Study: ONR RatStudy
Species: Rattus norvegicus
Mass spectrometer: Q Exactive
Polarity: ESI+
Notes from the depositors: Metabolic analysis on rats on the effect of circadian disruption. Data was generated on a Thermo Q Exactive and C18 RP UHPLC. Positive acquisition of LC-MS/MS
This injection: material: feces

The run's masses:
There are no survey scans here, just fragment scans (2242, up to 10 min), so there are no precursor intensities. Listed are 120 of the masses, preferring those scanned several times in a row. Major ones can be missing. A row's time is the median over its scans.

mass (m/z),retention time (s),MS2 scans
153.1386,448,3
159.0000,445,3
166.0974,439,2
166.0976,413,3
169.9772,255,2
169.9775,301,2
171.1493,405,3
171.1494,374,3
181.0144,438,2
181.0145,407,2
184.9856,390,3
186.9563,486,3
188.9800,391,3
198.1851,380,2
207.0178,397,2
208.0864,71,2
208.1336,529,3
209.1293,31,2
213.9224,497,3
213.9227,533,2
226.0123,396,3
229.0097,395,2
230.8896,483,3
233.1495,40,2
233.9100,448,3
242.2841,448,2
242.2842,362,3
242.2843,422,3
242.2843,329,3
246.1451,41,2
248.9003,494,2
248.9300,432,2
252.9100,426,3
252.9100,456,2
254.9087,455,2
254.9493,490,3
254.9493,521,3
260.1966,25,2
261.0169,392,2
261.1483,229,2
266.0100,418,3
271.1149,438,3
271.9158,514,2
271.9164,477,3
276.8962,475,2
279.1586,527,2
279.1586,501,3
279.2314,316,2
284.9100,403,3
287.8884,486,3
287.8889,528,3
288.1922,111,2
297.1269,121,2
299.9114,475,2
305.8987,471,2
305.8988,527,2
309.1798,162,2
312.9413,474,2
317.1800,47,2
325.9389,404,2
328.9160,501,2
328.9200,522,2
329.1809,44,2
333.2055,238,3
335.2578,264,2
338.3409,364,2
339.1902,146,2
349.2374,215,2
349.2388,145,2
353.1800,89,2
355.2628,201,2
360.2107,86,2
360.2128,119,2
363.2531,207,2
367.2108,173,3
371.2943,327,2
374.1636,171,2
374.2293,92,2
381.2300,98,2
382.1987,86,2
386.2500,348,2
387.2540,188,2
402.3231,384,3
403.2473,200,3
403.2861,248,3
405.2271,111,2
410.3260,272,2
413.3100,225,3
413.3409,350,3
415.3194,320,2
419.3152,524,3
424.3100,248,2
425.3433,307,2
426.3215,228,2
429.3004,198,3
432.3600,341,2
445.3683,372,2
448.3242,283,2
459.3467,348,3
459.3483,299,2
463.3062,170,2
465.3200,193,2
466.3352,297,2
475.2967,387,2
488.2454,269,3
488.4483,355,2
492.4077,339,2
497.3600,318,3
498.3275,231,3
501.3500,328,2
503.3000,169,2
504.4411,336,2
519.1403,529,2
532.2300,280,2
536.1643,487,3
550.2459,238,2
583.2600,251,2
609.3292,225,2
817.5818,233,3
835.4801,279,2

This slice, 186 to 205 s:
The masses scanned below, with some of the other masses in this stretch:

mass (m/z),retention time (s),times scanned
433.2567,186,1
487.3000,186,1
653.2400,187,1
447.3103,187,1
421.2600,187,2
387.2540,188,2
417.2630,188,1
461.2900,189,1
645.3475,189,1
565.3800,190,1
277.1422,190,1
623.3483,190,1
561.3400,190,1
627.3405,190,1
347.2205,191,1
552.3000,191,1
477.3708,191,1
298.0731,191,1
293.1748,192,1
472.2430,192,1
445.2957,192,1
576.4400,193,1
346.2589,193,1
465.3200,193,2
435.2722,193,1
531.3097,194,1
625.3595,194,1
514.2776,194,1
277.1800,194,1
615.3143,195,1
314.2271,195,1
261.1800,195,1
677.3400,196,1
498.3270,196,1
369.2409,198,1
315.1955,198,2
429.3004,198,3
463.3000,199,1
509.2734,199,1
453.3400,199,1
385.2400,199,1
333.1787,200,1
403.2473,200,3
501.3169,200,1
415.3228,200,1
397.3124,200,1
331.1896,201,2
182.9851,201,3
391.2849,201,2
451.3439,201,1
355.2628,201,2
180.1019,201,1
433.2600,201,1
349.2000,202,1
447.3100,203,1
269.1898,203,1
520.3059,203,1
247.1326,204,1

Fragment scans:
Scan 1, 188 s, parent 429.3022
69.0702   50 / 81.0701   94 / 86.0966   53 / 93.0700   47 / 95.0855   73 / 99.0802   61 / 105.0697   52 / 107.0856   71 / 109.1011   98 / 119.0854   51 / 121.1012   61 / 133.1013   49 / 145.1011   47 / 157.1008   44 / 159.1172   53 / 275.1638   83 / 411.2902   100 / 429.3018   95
Precursor loses H2O to 411.2902. Fragments with one fitting formula: 159.1172 C12H15+, 157.1008 C12H13+, 145.1011 C11H13+, 133.1013 C10H13+, 119.0854 C9H11+, 109.1011 C8H13+, 107.0856 C8H11+, 105.0697 C8H9+, 95.0855 C7H11+, 93.0700 C7H9+, 86.0966 C5H12N+, 81.0701 C6H9+, 69.0702 C5H9+.

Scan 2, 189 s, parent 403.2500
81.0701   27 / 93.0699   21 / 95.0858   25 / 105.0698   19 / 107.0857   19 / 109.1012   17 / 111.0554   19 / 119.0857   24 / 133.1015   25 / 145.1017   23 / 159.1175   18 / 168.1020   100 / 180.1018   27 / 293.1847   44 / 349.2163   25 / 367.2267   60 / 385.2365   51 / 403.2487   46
Fragments with one fitting formula: 159.1175 C12H15+, 145.1017 C11H13+, 133.1015 C10H13+, 119.0857 C9H11+, 111.0554 C5H7N2O+, 109.1012 C8H13+, 107.0857 C8H11+, 105.0698 C8H9+, 95.0858 C7H11+, 93.0699 C7H9+, 81.0701 C6H9+.

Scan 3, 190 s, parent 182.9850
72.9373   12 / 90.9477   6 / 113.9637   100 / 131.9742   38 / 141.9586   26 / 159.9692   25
Likely inorganic or metal-containing ion. Confidence 0.80.

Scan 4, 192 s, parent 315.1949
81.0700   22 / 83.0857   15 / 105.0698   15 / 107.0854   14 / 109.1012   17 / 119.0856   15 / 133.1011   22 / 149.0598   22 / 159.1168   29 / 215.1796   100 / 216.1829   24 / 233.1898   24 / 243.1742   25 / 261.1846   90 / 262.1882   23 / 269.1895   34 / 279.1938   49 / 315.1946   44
The ion is C20H27O3+. Confidence 0.99.
Peak assignments:
  315.1946 C20H27O3+ (precursor)
  269.1895 C19H25O+ (loss of CH2O2)
  261.1846 C17H25O2+ (loss of C3H2O)
  243.1742 C17H23O+ (loss of C3H4O2)
  233.1898 C16H25O+ (loss of C4H2O2)
  215.1796 C16H23+ (loss of C4H4O3)
  159.1168 C12H15+ (loss of C8H12O3)
  149.0598 C9H9O2+ (loss of C11H18O)
  133.1011 C10H13+ (loss of C10H14O3)
  119.0856 C9H11+ (loss of C11H16O3)
  109.1012 C8H13+
  107.0854 C8H11+
  105.0698 C8H9+
  83.0857 C6H11+
  81.0700 C6H9+

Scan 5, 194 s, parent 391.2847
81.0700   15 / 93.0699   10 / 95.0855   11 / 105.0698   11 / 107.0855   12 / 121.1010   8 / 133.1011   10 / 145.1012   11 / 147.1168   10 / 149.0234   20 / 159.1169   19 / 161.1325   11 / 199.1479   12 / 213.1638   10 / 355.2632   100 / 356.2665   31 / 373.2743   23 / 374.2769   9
Likely cholic acid, CC(CCC(=O)O)C1CCC2C3C(O)CC4CC(O)CCC4(C)C3CC(O)C12C or a close isomer (C24H40O5, [M+H-H2O]+). Confidence 0.74. Class: Steroids and steroid derivatives.
Possible structures (probability):
  cholic acid, CC(CCC(=O)O)C1CCC2C3C(O)CC4CC(O)CCC4(C)C3CC(O)C12C as [M+H-H2O]+ (0.35)
  CC(CCC(=O)O)C1CCC2C3CCC4CC(O)CCC4(C)C34OC4CC12C as [M+H]+ (0.04)
  3beta-Hydroxy-11-oxo-5beta-cholan-24-oic Acid, CC(CCC(=O)O)C1CCC2C3CCC4CC(O)CCC4(C)C3C(=O)CC12C as [M+H]+ (0.04)
  CC(CCC(=O)O)C1CCC2C3C(O)CC4CC(O)CCC4(C)C3C(O)CC12C as [M+H-H2O]+ (0.04)
  3alpha,12alpha,15alpha-Trihydroxy-5beta-cholan-24-oic Acid, CC(CCC(=O)O)C1CC(O)C2C3CCC4CC(O)CCC4(C)C3CC(O)C12C as [M+H-H2O]+ (0.04)
  not listed (0.49)
Peak assignments:
  373.2743 C24H37O3+ (loss of H2O)
  355.2632 C24H35O2+ (loss of 2 H2O)
  213.1638 C16H21+ (loss of C8H18O4)
  199.1479 C15H19+ (loss of C9H20O4)
  161.1325 C12H17+
  159.1169 C12H15+
  149.0234 C8H5O3+
  147.1168 C11H15+
  145.1012 C11H13+
  133.1011 C10H13+
  107.0855 C8H11+
  105.0698 C8H9+
  95.0855 C7H11+
  93.0699 C7H9+
  81.0700 C6H9+

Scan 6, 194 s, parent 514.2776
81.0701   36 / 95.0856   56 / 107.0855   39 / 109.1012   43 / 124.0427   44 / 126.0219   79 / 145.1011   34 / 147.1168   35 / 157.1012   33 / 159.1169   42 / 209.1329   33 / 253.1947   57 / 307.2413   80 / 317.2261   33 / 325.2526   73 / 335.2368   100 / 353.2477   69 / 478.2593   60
Fragments with one fitting formula: 159.1169 C12H15+, 157.1012 C12H13+, 147.1168 C11H15+, 145.1011 C11H13+, 109.1012 C8H13+, 107.0855 C8H11+, 95.0856 C7H11+, 81.0701 C6H9+. Formula candidates: C22H45NO10P+ 0.21.

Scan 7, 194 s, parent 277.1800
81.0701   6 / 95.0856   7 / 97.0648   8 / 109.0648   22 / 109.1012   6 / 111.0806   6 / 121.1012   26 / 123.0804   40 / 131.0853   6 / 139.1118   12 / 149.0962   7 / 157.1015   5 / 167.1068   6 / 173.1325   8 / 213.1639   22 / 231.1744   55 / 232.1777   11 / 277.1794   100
[M+H]+ of C17H24O3; best candidate, uncertain: 13-Keto-8(14)-Podocarpen-18-oic acid, CC1(C(=O)O)CCCC2(C)C3CCC(=O)C=C3CCC12. Confidence 0.61.
Possible structures for C17H24O3 [M+H]+ (probability):
  13-Keto-8(14)-Podocarpen-18-oic acid, CC1(C(=O)O)CCCC2(C)C3CCC(=O)C=C3CCC12 (0.61)
  CC1(C(=O)O)CCC2C(CCC3=CC(=O)CCC32C)C1 (0.04)
  CC(C)=C1CC(C)(C(=O)O)C23CCCC12CC(=O)CC3 (0.03)
  not listed (0.32)
Peak assignments:
  277.1794 C17H25O3+ (precursor)
  231.1744 C16H23O+ (loss of CH2O2)
  213.1639 C16H21+ (loss of CH2O2 + H2O)
  173.1325 C13H17+ (loss of C4H8O3)
  167.1068 C10H15O2+ (loss of C7H10O)
  157.1015 C12H13+ (loss of C5H12O3)
  149.0962 C10H13O+ (loss of C7H12O2)
  139.1118 C9H15O+ (loss of C8H10O2)
  131.0853 C10H11+ (loss of C7H14O3)
  123.0804 C8H11O+ (loss of C9H14O2)
  111.0806 C7H11O+ (loss of C10H14O2)
  109.1012 C8H13+ (loss of C9H12O3)
  109.0648 C7H9O+ (loss of C10H16O2)
  97.0648 C6H9O+ (loss of C11H16O2)
  95.0856 C7H11+ (loss of C10H14O3)
  81.0701 C6H9+ (loss of C11H16O3)

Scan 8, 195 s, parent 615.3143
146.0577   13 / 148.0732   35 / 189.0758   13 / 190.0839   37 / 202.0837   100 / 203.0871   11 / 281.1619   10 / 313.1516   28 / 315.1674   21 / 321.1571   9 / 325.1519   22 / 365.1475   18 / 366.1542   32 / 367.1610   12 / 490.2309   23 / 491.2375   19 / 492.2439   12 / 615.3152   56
[M+Na]+ of C33H44N4O6; best candidate, uncertain: Urobilinogen, CCC1=C(C)C(Cc2[nH]c(Cc3[nH]c(CC4NC(=O)C(C)=C4CC)c(C)c3CCC(=O)O)c(CCC(=O)O)c2C)NC1=O. Confidence 0.64. Class: Tetrapyrroles and derivatives.
Possible structures for C33H44N4O6 [M+Na]+ (probability):
  Urobilinogen, CCC1=C(C)C(Cc2[nH]c(Cc3[nH]c(CC4NC(=O)C(C)=C4CC)c(C)c3CCC(=O)O)c(CCC(=O)O)c2C)NC1=O (0.64)
  CCC1=C(C)C(Cc2[nH]c(Cc3[nH]c(CC4NC(=O)C(CC)=C4C)c(C)c3CCC(=O)O)c(CCC(=O)O)c2C)NC1=O (0.04)
  not listed (0.32)
Peak assignments:
  615.3152 C33H44N4NaO6+ (precursor)
  492.2439 C26H35N3NaO5+ (loss of C7H9NO)
  491.2375 C28H36NaO6+ (loss of C5H8N4)
  202.0837 C10H13NNaO2+
  190.0839 C9H13NNaO2+
  148.0732 C7H11NNaO+
  146.0577 C7H9NNaO+

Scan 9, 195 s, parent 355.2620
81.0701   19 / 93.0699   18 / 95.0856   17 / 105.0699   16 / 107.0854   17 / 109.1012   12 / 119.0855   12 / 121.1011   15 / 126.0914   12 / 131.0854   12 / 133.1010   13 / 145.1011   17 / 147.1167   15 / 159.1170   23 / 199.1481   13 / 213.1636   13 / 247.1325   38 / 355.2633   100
The ion is C24H35O2+. Confidence 1.00.
Possible structures for C24H38O4 [M+H-2H2O]+ (probability):
  Apocholic acid, CC(CCC(=O)O)C1CCC2=C3CCC4CC(O)CCC4(C)C3CC(O)C21C (0.33)
  CC(CCC(=O)O)C1CCC2C3C(O)CC4CCC=CC4(C)C3CC(O)C12C (0.11)
  not listed (0.56)
Peak assignments:
  355.2633 C24H35O2+ (precursor)
  213.1636 C16H21+ (loss of C8H14O2)
  199.1481 C15H19+ (loss of C9H16O2)
  159.1170 C12H15+ (loss of C12H20O2)
  147.1167 C11H15+
  145.1011 C11H13+
  133.1010 C10H13+
  131.0854 C10H11+
  119.0855 C9H11+
  109.1012 C8H13+
  107.0854 C8H11+
  105.0699 C8H9+
  95.0856 C7H11+
  93.0699 C7H9+
  81.0701 C6H9+

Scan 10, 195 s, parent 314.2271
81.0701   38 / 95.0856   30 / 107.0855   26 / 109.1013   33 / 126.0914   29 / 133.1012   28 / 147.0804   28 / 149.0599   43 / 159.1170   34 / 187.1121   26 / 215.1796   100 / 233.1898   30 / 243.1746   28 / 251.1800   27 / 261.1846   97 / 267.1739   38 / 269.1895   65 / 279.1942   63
Fragments with one fitting formula: 109.1013 C8H13+, 107.0855 C8H11+, 95.0856 C7H11+, 81.0701 C6H9+.

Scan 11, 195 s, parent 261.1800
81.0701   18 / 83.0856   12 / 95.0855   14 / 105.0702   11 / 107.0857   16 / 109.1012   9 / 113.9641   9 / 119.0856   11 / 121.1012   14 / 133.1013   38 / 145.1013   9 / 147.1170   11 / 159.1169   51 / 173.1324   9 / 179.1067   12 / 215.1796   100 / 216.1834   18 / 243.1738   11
Fragments with one fitting formula: 109.1012 C8H13+, 95.0855 C7H11+, 83.0856 C6H11+, 81.0701 C6H9+.

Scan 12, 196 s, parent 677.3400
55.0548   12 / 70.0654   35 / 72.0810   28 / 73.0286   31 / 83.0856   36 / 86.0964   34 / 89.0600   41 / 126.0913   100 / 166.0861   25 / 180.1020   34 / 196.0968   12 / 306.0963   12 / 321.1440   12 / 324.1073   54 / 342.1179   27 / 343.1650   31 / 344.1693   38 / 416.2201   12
Fragments with one fitting formula: 89.0600 C4H9O2+, 86.0964 C5H12N+, 83.0856 C6H11+, 73.0286 C3H5O2+, 72.0810 C4H10N+, 70.0654 C4H8N+, 55.0548 C4H7+.

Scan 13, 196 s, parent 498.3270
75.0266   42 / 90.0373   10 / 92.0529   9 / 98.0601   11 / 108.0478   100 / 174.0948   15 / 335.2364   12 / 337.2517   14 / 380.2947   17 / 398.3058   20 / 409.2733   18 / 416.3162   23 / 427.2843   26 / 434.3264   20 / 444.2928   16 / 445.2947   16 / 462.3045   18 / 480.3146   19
C27H48NO5S+; most likely C27H47NO5S as [M+H]+. No structure assigned. This scan alone may not settle the call. Confidence 0.72.
Possible structures for C27H47NO5S [M+H]+ (probability):
  CC(CCC(=O)NCCS(C)=O)C1CCC2C3C(O)CC4CC(O)CCC4(C)C3CC(O)C12C (0.14)
  CC(CCC(=O)NCCS(C)=O)C1CCC2C3C(O)C(O)C4CC(O)CCC4(C)C3CCC12C (in silico) (0.08)
  not listed (0.78)
Peak assignments:
  480.3146 C27H46NO4S+ (loss of H2O)
  462.3045 C27H44NO3S+ (loss of 2 H2O)
  444.2928 C27H42NO2S+ (loss of 3 H2O)
  434.3264 C26H44NO4+ (loss of CH4OS)
  416.3162 C26H42NO3+
  398.3058 C26H40NO2+
  380.2947 C26H38NO+
  337.2517 C24H33O+
  335.2364 C24H31O+
  174.0948 C8H16NOS+
  108.0478 C3H10NOS+
  98.0601 C5H8NO+
  92.0529 C3H10NS+
  90.0373 C3H8NS+
  75.0266 C3H7S+

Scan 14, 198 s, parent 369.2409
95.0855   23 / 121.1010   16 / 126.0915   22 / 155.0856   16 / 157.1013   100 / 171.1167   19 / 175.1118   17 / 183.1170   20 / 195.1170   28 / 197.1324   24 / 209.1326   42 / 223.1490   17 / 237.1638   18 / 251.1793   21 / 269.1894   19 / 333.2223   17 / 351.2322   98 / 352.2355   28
Precursor loses H2O to 351.2322. Fragments with one fitting formula: 171.1167 C13H15+, 157.1013 C12H13+, 155.0856 C12H11+, 95.0855 C7H11+.

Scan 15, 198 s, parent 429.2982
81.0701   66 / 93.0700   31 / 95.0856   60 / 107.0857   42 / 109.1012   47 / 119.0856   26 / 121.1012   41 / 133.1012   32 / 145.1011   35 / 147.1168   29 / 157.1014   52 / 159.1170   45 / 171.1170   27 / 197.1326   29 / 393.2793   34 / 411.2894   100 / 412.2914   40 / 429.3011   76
Precursor loses H2O to 411.2894, 2 H2O to 393.2793. Fragments with one fitting formula: 171.1170 C13H15+, 159.1170 C12H15+, 157.1014 C12H13+, 147.1168 C11H15+, 145.1011 C11H13+, 133.1012 C10H13+, 119.0856 C9H11+, 109.1012 C8H13+, 107.0857 C8H11+, 95.0856 C7H11+, 93.0700 C7H9+, 81.0701 C6H9+.

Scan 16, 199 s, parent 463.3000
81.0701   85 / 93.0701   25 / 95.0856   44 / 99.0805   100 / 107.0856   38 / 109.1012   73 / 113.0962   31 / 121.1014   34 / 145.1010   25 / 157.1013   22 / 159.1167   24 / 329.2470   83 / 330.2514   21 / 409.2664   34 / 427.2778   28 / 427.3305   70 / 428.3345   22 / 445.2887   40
Precursor loses H2O to 445.2887, 2 H2O to 427.2778, 3 H2O to 409.2664. Fragments with one fitting formula: 159.1167 C12H15+, 157.1013 C12H13+, 145.1010 C11H13+, 109.1012 C8H13+, 107.0856 C8H11+, 95.0856 C7H11+, 93.0701 C7H9+, 81.0701 C6H9+. Formula candidates: C26H43N2O3S+ 0.18.

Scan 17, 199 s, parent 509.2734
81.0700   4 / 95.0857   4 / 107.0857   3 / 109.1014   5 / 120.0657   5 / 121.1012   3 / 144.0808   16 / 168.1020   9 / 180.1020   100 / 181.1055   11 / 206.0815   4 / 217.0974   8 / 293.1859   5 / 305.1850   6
Fragments with one fitting formula: 144.0808 C10H10N+, 109.1014 C8H13+.

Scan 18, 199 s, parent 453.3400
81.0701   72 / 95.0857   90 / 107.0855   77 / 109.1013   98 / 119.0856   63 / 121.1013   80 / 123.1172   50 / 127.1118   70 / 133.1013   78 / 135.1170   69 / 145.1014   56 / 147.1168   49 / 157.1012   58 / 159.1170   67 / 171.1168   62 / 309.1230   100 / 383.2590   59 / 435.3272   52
The ion is C30H45O3+. Confidence 1.00.
Peak assignments:
  435.3272 C30H43O2+ (loss of H2O)
  383.2590 C25H35O3+ (loss of C5H10)
  171.1168 C13H15+
  159.1170 C12H15+
  157.1012 C12H13+
  147.1168 C11H15+
  145.1014 C11H13+
  135.1170 C10H15+
  133.1013 C10H13+
  127.1118 C8H15O+
  123.1172 C9H15+
  119.0856 C9H11+
  109.1013 C8H13+
  107.0855 C8H11+
  95.0857 C7H11+
  81.0701 C6H9+

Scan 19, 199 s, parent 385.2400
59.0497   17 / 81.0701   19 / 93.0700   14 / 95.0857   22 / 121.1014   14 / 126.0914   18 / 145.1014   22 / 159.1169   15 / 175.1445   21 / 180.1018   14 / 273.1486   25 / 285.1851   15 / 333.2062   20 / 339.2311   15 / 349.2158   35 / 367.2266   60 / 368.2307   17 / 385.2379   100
Fragments with one fitting formula: 159.1169 C12H15+, 145.1014 C11H13+, 95.0857 C7H11+, 93.0700 C7H9+, 81.0701 C6H9+, 59.0497 C3H7O+.

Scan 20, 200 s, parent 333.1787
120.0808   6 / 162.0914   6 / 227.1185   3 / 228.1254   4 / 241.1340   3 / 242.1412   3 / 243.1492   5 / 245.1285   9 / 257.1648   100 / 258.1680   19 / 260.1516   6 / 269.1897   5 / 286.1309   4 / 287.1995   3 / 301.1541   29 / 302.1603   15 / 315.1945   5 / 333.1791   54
C18H25N2O4+; most likely C18H24N2O4 as [M+H]+. No structure assigned. Confidence 0.73.
Peak assignments:
  333.1791 C18H25N2O4+ (precursor)
  301.1541 C17H21N2O3+ (loss of CH4O)
  257.1648 C16H21N2O+ (loss of C2H4O3)
  245.1285 C14H17N2O2+ (loss of C4H8O2)
  243.1492 C15H19N2O+ (loss of C3H6O3)
  162.0914 C10H12NO+ (loss of C8H13NO3)
  120.0808 C8H10N+

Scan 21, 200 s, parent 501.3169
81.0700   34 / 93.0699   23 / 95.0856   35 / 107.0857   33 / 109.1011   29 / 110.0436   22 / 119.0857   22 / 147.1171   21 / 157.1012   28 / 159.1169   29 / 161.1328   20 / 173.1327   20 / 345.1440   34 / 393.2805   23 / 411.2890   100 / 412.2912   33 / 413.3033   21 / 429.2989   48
Fragments with one fitting formula: 173.1327 C13H17+, 161.1328 C12H17+, 159.1169 C12H15+, 157.1012 C12H13+, 147.1171 C11H15+, 119.0857 C9H11+, 109.1011 C8H13+, 107.0857 C8H11+, 95.0856 C7H11+, 93.0699 C7H9+, 81.0700 C6H9+.

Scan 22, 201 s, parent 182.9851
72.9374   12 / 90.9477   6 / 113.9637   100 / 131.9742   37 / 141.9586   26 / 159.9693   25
Likely inorganic or metal-containing ion. Confidence 0.80.

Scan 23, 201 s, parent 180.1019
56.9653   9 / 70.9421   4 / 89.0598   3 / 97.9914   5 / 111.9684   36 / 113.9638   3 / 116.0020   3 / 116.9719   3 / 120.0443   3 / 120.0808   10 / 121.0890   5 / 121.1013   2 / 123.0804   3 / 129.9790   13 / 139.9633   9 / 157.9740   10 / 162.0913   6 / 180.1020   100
Ion formula probably C10H14NO2+.

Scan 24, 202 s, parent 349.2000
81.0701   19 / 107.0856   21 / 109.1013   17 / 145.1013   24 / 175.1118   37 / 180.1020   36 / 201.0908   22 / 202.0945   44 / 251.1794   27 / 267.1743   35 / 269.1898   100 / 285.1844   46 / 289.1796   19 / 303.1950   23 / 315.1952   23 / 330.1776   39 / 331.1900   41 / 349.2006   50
C20H29O5+; most likely C20H28O5 as [M+H]+. No structure assigned. Confidence 0.70.
Peak assignments:
  349.2006 C20H29O5+ (precursor)
  331.1900 C20H27O4+ (loss of H2O)
  303.1950 C19H27O3+ (loss of CH2O2)
  289.1796 C18H25O3+ (loss of C2H4O2)
  285.1844 C19H25O2+ (loss of CH2O2 + H2O)
  269.1898 C19H25O+ (loss of CH4O4)
  267.1743 C19H23O+
  251.1794 C19H23+
  201.0908 C13H13O2+ (loss of C7H16O3)
  175.1118 C12H15O+ (loss of C8H14O4)
  145.1013 C11H13+
  109.1013 C8H13+
  107.0856 C8H11+
  81.0701 C6H9+

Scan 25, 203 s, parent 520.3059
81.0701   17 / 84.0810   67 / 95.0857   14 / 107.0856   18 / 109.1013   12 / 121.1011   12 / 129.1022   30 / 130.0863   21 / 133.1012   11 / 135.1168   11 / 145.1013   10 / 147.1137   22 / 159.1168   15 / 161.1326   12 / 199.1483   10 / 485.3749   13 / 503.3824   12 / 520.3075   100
Fragments with one fitting formula: 161.1326 C12H17+, 159.1168 C12H15+, 145.1013 C11H13+, 135.1168 C10H15+, 133.1012 C10H13+, 109.1013 C8H13+, 107.0856 C8H11+, 95.0857 C7H11+, 84.0810 C5H10N+, 81.0701 C6H9+.

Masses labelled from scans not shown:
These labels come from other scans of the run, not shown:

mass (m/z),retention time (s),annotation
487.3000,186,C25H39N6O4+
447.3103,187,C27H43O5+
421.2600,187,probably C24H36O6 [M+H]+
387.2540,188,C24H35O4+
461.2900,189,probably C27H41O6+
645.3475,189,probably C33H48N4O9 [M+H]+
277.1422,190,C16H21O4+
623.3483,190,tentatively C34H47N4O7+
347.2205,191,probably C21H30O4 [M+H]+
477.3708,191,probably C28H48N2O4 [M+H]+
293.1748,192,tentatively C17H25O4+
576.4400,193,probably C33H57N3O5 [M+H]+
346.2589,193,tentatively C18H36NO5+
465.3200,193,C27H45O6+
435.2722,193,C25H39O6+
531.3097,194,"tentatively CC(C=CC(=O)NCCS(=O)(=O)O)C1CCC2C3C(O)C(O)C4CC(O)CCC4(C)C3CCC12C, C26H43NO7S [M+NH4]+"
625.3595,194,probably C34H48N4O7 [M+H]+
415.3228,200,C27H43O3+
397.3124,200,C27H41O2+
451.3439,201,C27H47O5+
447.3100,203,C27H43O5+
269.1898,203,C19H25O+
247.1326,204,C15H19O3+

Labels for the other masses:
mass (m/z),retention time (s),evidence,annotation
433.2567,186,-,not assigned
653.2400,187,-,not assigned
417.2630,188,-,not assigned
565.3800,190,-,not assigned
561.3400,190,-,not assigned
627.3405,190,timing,probably [M+H-H2O]+ of the molecule that gives 645.3475 (C33H48N4O9)
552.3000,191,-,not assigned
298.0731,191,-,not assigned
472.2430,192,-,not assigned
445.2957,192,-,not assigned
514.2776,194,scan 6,not assigned
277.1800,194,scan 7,"tentatively 13-Keto-8(14)-Podocarpen-18-oic acid, C17H24O3 [M+H]+"
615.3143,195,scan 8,"tentatively Urobilinogen, C33H44N4O6 [M+Na]+"
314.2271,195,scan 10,not assigned
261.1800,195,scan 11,not assigned
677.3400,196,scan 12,not assigned
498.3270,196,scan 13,probably C27H47NO5S [M+H]+
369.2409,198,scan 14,not assigned
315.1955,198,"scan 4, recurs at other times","C20H27O3+ (perhaps background, or a peak's tail)"
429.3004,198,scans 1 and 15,not assigned
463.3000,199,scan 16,not assigned
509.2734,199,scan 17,not assigned
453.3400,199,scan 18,C30H45O3+
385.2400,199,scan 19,not assigned
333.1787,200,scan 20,probably C18H24N2O4 [M+H]+
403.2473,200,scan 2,not assigned
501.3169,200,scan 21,not assigned
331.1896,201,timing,probably [M+H-H2O]+ of the molecule that gives 349.2000 (C20H28O5)
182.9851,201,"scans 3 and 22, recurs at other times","probably an inorganic or metal-containing ion (perhaps background, or a peak's tail)"
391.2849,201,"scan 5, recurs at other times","likely cholic acid or an isomer, C24H40O5 [M+H-H2O]+ (perhaps background, or a peak's tail)"
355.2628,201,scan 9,C24H35O2+
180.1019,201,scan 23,tentatively C10H14NO2+
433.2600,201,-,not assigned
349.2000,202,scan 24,probably C20H28O5 [M+H]+
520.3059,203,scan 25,not assigned

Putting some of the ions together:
- At 189 s, 2 masses probably come from one molecule, C33H48N4O9: 645.3475 [M+H]+ and 627.3405 [M+H-H2O]+.
- At 202 s, 2 masses probably come from one molecule, C20H28O5: 349.2000 [M+H]+ and 331.1896 [M+H-H2O]+.